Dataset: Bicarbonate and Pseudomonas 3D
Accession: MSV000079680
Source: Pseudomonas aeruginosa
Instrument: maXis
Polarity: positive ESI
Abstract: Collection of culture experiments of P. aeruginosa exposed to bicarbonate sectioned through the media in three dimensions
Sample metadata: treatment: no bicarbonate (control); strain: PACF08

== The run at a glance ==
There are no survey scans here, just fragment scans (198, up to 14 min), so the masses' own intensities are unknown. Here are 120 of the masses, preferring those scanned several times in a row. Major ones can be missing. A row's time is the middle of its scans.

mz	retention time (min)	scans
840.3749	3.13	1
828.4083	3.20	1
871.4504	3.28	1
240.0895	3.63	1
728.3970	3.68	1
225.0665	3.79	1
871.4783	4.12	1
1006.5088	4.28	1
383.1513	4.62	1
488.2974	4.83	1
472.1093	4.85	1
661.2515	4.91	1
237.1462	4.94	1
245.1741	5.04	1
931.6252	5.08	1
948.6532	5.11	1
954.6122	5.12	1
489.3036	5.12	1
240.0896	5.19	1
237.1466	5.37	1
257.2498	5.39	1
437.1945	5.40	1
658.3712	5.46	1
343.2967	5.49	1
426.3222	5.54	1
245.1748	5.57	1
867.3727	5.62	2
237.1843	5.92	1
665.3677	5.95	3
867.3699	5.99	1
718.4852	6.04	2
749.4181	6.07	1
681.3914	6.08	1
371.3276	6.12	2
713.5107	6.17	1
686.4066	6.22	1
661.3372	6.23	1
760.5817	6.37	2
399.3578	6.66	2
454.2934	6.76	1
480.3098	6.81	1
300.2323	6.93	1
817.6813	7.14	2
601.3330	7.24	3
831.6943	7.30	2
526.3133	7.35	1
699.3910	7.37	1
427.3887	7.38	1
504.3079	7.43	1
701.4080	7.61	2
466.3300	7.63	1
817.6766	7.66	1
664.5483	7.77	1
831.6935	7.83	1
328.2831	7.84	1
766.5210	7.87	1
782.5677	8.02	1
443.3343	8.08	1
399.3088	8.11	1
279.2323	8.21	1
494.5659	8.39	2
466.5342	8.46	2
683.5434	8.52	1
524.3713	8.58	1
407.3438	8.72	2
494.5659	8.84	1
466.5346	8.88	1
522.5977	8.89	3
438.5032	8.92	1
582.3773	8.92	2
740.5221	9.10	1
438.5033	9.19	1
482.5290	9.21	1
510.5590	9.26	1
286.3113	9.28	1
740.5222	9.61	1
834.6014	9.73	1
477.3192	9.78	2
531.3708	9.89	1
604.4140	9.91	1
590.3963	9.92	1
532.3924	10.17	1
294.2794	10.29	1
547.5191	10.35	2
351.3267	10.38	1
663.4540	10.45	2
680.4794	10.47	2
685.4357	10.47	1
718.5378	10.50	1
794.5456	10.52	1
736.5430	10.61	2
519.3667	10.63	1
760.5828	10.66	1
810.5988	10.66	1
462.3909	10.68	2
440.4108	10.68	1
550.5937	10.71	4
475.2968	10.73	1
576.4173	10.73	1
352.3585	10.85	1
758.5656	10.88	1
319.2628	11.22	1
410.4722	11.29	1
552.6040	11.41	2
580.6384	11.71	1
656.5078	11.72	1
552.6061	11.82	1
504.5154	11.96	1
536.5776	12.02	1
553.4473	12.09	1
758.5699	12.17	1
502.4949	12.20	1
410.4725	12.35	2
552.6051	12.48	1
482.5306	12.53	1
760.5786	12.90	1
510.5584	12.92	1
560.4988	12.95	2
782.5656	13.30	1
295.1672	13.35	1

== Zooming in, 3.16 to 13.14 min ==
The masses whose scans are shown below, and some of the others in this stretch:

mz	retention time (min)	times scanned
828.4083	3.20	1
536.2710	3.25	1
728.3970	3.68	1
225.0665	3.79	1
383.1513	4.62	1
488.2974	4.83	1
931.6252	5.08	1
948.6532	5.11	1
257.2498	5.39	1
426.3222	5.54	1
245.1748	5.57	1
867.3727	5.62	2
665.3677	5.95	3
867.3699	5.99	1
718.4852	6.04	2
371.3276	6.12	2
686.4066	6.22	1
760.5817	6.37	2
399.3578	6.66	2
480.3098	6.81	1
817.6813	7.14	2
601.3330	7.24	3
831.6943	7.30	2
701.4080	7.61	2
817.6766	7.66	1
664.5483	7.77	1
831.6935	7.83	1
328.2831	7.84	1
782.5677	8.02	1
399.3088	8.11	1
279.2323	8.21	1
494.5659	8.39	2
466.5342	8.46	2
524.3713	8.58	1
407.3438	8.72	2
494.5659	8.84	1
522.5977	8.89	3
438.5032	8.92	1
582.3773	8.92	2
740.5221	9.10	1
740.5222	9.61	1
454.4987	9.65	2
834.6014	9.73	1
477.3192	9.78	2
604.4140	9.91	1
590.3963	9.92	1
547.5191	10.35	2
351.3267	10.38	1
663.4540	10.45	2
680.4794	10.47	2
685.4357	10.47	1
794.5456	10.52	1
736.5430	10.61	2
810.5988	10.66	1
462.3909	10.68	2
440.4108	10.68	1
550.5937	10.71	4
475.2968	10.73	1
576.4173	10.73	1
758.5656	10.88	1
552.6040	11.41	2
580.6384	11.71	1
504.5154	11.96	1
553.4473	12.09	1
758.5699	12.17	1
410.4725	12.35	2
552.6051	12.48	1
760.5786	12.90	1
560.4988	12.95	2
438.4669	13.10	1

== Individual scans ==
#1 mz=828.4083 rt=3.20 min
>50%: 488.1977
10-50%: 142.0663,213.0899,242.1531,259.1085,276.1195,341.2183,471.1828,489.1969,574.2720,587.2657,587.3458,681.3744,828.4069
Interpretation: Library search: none. No formula scored well.

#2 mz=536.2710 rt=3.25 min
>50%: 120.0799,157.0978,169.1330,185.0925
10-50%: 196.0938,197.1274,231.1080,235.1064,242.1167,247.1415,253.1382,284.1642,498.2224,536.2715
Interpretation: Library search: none. No formula scored well.

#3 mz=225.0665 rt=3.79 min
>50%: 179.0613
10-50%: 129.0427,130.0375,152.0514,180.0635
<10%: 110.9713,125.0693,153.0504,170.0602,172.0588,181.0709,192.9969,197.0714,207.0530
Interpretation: [M+H]+ of C13H8N2O2; best candidate, uncertain: phenazine-1-carboxylic acid, O=C(O)c1cccc2nc3ccccc3nc12. A better scan would help confirm this.
Peaks:
  197.0714: C12H9N2O+ (loss of CO)
  179.0613: C12H7N2+ (loss of CH2O2)
  170.0602: C11H8NO+ (loss of C2HNO)
Ranked candidates for C13H8N2O2 [M+H]+:
  phenazine-1-carboxylic acid, O=C(O)c1cccc2nc3ccccc3nc12: 0.52
  other: 0.48

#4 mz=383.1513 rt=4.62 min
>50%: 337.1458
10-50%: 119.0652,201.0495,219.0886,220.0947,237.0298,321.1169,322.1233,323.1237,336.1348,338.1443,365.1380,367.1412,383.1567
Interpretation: Best ion formula, uncertain: C22H24ClN2O2+.

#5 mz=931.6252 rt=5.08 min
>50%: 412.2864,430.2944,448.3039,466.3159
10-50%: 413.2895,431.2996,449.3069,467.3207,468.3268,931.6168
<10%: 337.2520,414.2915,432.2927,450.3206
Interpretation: Composition C52H87N2O12+; not identified further. Class: Steroids and steroid derivatives.
Peaks:
  931.6168: C52H87N2O12+ (precursor)
  466.3159: C26H44NO6+
  450.3206: C26H44NO5+
  448.3039: C26H42NO5+
  432.2927: C22H42NO7+
  430.2944: C26H40NO4+
  337.2520: C24H33O+

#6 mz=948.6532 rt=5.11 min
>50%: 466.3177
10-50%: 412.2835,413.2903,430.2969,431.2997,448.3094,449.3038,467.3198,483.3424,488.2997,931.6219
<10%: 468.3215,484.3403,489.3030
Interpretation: Composition C52H90N3O12+; not identified further. Another ion of the same compound would help confirm this.
Peaks:
  931.6219: C52H87N2O12+ (loss of NH3)
  413.2903: C23H41O6+
  412.2835: C26H38NO3+

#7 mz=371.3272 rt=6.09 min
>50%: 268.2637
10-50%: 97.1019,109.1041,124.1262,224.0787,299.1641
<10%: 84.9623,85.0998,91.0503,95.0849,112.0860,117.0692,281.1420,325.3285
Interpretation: Composition C21H43N2O3+; not identified further.
Peaks:
  268.2637: C17H34NO+
  117.0692: C9H9+
  97.1019: C7H13+
  95.0849: C7H11+
  91.0503: C2H7N2O2+
  85.0998: C6H13+

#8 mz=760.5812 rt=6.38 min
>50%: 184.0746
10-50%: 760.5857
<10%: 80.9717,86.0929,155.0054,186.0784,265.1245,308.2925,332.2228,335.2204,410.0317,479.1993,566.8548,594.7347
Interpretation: Tentatively the lipid PC 34:1 (C42H82NO8P, [M+H]+). A better scan would help confirm this.
Peaks:
  760.5857: C42H83NO8P+ (precursor)
  335.2204: C20H31O4+
  332.2228: C20H30NO3+
  308.2925: C20H38NO+

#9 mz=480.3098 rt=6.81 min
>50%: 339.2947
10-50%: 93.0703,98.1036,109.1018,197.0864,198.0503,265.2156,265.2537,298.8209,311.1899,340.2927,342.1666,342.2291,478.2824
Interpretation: Composition C23H47NO7P+; not identified further.

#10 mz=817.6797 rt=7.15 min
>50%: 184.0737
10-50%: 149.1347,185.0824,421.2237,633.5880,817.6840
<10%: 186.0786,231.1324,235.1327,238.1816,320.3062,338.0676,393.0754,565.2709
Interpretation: Tentatively the lipid PC O-38:2 (C46H90NO7P, [M+NH4]+).
Peaks:
  817.6840: C46H94N2O7P+ (precursor)
  633.5880: C40H77N2O3+
  238.1816: C14H24NO2+
  235.1327: C14H19O3+
  231.1324: C10H19N2O4+

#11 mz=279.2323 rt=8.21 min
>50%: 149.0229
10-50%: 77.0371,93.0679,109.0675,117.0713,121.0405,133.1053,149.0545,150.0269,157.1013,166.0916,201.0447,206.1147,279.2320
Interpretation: Best ion formula, uncertain: C18H31O2+. Much of the strong signal is not assigned to this ion.

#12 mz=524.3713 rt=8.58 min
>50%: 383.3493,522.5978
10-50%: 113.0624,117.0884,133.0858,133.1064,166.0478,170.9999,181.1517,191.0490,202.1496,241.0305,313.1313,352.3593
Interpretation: Lipid: LPE 21:0 (C26H54NO7P, [M+H]+).
Peaks:
  383.3493: C24H47O3+
  352.3593: C23H46NO+

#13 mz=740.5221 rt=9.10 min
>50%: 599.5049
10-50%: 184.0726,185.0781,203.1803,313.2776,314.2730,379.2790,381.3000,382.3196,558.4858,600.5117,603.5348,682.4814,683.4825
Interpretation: Composition C41H75NO8P+; not identified further. Class: Glycerophospholipids.
Peaks:
  683.4825: C38H70NO7P+•
  682.4814: C38H69NO7P+ (loss of C3H6O)
  603.5348: C39H71O4+
  600.5117: C35H71NO4P+
  599.5049: C39H67O4+
  558.4858: C36H64NO3+
  382.3196: C27H42O+•
  381.3000: C23H41O4+
  313.2776: C22H35N+•
  203.1803: C15H23+

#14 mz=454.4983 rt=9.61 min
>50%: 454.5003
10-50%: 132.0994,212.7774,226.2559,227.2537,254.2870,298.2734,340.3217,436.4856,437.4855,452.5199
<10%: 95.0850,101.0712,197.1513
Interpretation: Best ion formula, uncertain: C30H64NO+. Much of the strong signal is not assigned to this ion.

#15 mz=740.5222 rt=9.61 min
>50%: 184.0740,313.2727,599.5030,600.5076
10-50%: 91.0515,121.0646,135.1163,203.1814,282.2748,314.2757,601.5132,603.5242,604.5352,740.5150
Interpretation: Composition C41H75NO8P+; not identified further. Class: Glycerophospholipids.
Peaks:
  740.5150: C41H75NO8P+ (precursor)
  600.5076: C35H71NO4P+
  599.5030: C39H67O4+
  313.2727: C19H37O3+
  135.1163: C10H15+
  121.0646: C8H9O+

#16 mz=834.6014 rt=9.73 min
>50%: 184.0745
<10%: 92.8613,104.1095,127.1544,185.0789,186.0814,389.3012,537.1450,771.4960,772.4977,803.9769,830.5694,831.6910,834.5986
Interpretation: Lipid: PC 40:6 (C48H84NO8P, [M+H]+). Only the total of carbons and double bonds is known.

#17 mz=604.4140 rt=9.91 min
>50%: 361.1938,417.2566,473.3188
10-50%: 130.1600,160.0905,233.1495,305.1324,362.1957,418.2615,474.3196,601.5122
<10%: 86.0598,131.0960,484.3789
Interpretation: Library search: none. No formula scored well. Fragments with one fitting formula: 130.1600 C8H20N+, 86.0598 C4H8NO+.

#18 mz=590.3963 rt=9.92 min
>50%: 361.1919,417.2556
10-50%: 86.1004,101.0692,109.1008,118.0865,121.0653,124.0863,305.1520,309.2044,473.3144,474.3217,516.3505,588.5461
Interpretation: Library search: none. No formula scored well. Fragments with one fitting formula: 121.0653 C8H9O+, 118.0865 C5H12NO2+, 109.1008 C8H13+.

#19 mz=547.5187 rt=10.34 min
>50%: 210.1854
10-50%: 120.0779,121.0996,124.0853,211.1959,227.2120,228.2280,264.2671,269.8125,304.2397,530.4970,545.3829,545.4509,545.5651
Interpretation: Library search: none. Ranked ion formulas (unconfirmed): C35H67N2O2+, score 0.23.

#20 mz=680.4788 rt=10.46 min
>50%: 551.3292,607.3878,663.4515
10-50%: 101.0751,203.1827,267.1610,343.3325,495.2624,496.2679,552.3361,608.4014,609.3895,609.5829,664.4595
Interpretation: [M+NH4]+ of C42H63O4P, probably Tris(2,4-di-tert-butylphenyl)phosphate, CC(C)(C)c1ccc(OP(=O)(Oc2ccc(C(C)(C)C)cc2C(C)(C)C)Oc2ccc(C(C)(C)C)cc2C(C)(C)C)c(C(C)(C)C)c1. Class: Organic phosphoric acids and derivatives.
Peaks:
  664.4595: C42H65O4P+•
  663.4515: C42H64O4P+ (loss of NH3)
  608.4014: C38H57O4P+•
  607.3878: C38H56O4P+ (loss of C4H11N)
  552.3361: C34H49O4P+•
  551.3292: C34H48O4P+
  495.2624: C30H40O4P+
Ranked candidates for C42H63O4P [M+NH4]+:
  Tris(2,4-di-tert-butylphenyl)phosphate, CC(C)(C)c1ccc(OP(=O)(Oc2ccc(C(C)(C)C)cc2C(C)(C)C)Oc2ccc(C(C)(C)C)cc2C(C)(C)C)c(C(C)(C)C)c1: 0.79
  other: 0.21

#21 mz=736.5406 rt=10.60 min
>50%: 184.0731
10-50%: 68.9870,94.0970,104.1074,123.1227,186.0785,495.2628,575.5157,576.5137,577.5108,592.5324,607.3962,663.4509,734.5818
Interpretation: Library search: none. No formula scored well. Fragments with one fitting formula: 104.1074 C5H14NO+.

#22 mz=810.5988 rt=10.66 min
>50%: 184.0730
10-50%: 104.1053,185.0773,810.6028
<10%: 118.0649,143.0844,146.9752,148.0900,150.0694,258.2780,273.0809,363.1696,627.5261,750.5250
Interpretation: [M+H]+ of PC 38:4, C46H84NO8P (rule-based lipid annotation).
Peaks:
  810.6028: C46H85NO8P+ (precursor)
  363.1696: C20H28O4P+
  258.2780: C16H36NO+
  143.0844: C11H11+
  118.0649: C8H8N+

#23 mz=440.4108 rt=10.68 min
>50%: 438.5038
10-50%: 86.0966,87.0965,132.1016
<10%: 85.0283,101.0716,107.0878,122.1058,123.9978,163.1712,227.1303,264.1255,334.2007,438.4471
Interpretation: Best ion formula, uncertain: C27H54NO3+. A better scan would help confirm this.

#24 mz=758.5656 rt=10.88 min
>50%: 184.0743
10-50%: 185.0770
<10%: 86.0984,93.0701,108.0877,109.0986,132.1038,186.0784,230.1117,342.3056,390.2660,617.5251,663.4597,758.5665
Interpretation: Likely formula C42H80NO8P ([M+H]+, ion C42H81NO8P+). Class: Glycerophospholipids.
Peaks:
  617.5251: C36H74O5P+
  390.2660: C23H36NO4+
  93.0701: C7H9+

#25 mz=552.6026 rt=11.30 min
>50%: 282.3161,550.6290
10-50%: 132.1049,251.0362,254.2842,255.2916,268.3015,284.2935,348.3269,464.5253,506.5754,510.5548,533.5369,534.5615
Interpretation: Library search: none. No formula scored well. Precursor loses C3H6 to 510.5548.

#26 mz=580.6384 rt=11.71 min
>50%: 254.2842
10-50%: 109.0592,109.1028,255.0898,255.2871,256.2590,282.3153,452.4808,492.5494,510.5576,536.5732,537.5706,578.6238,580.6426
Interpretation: Best ion formula, uncertain: C39H82NO+. Much of the strong signal is not assigned to this ion.

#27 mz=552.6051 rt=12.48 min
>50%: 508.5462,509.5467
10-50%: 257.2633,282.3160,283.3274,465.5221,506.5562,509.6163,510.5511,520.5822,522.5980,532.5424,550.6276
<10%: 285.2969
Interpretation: Best ion formula, uncertain: C37H78NO+. A better scan would help confirm this. Much of the strong signal is not assigned to this ion.

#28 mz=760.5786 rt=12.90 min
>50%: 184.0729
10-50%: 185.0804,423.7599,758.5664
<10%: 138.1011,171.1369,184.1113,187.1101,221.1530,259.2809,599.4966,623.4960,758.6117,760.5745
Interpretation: Likely formula C42H82NO8P ([M+H]+, ion C42H83NO8P+). A better scan would help confirm this.
Peaks:
  623.4960: C34H72O7P+
  221.1530: C14H21O2+
  187.1101: C13H15O+
  185.0804: C9H13O4+
  184.1113: C13H14N+
  171.1369: C10H19O2+

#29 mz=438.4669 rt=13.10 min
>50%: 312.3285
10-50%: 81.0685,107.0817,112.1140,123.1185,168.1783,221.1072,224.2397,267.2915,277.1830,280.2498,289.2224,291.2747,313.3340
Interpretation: Best ion formula, uncertain: C29H60NO+. Much of the strong signal is not assigned to this ion.

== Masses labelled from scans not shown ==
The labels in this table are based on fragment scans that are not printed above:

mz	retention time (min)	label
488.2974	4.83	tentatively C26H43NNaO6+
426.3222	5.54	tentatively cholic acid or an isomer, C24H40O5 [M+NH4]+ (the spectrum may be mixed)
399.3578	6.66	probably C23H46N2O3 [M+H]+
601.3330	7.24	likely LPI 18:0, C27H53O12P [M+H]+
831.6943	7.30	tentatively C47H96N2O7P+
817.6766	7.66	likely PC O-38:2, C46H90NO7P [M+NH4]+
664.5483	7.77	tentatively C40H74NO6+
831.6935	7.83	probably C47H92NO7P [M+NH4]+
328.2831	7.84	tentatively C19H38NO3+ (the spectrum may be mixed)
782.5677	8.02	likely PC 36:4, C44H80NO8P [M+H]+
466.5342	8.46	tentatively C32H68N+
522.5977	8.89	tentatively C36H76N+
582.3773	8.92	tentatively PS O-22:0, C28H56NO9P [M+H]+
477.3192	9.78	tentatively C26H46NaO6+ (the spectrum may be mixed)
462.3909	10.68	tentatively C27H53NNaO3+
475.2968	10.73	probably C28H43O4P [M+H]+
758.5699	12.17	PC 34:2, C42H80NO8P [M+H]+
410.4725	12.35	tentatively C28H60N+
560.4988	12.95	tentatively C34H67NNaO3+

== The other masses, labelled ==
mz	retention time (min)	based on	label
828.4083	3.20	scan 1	unassigned
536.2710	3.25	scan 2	unassigned
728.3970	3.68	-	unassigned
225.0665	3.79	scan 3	tentatively phenazine-1-carboxylic acid, C13H8N2O2 [M+H]+
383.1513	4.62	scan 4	tentatively C22H24ClN2O2+
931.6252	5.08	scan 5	C52H87N2O12+
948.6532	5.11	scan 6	probably C52H90N3O12+
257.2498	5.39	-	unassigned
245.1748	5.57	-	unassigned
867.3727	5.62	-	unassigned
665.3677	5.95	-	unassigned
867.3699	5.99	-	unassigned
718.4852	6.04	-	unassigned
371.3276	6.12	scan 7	C21H43N2O3+
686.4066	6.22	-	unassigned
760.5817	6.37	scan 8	tentatively PC 34:1, C42H82NO8P [M+H]+
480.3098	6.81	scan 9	probably C23H47NO7P+
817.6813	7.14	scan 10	tentatively PC O-38:2, C46H90NO7P [M+NH4]+
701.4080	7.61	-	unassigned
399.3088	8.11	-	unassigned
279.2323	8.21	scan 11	tentatively C18H31O2+ (the spectrum may be mixed)
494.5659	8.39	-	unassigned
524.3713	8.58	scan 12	LPE 21:0, C26H54NO7P [M+H]+
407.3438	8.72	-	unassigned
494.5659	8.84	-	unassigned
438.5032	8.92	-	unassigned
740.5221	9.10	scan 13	C41H75NO8P+
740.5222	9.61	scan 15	C41H75NO8P+
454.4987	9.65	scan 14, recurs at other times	tentatively C30H64NO+ (the spectrum may be mixed) (perhaps background, or a peak's tail)
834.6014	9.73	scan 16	PC 40:6, C48H84NO8P [M+H]+
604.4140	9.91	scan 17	unassigned
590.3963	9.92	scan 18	unassigned
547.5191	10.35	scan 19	unassigned
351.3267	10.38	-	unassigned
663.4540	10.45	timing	probably [M+H]+ of the molecule that gives 680.4794 (likely Tris(2,4-di-tert-butylphenyl)phosphate), usually a lab contaminant
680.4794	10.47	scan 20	likely Tris(2,4-di-tert-butylphenyl)phosphate, C42H63O4P [M+NH4]+, usually a lab contaminant
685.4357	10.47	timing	probably [M+Na]+ of the molecule that gives 680.4794 (likely Tris(2,4-di-tert-butylphenyl)phosphate), usually a lab contaminant
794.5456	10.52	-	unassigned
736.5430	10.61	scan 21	unassigned
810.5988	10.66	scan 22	PC 38:4, C46H84NO8P [M+H]+
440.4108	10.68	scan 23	tentatively C27H54NO3+
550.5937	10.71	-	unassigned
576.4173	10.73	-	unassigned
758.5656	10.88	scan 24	probably C42H80NO8P [M+H]+
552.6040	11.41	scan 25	unassigned
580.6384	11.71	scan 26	tentatively C39H82NO+ (the spectrum may be mixed)
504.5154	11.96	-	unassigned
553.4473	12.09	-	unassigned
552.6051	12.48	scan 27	tentatively C37H78NO+ (the spectrum may be mixed)
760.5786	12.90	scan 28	probably C42H82NO8P [M+H]+
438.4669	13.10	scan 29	tentatively C29H60NO+ (the spectrum may be mixed)

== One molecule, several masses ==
- At 10.47 min, 3 masses probably come from one molecule, likely Tris(2,4-di-tert-butylphenyl)phosphate (C42H63O4P), usually a lab contaminant: 680.4794 [M+NH4]+, 663.4540 [M+H]+ and 685.4357 [M+Na]+.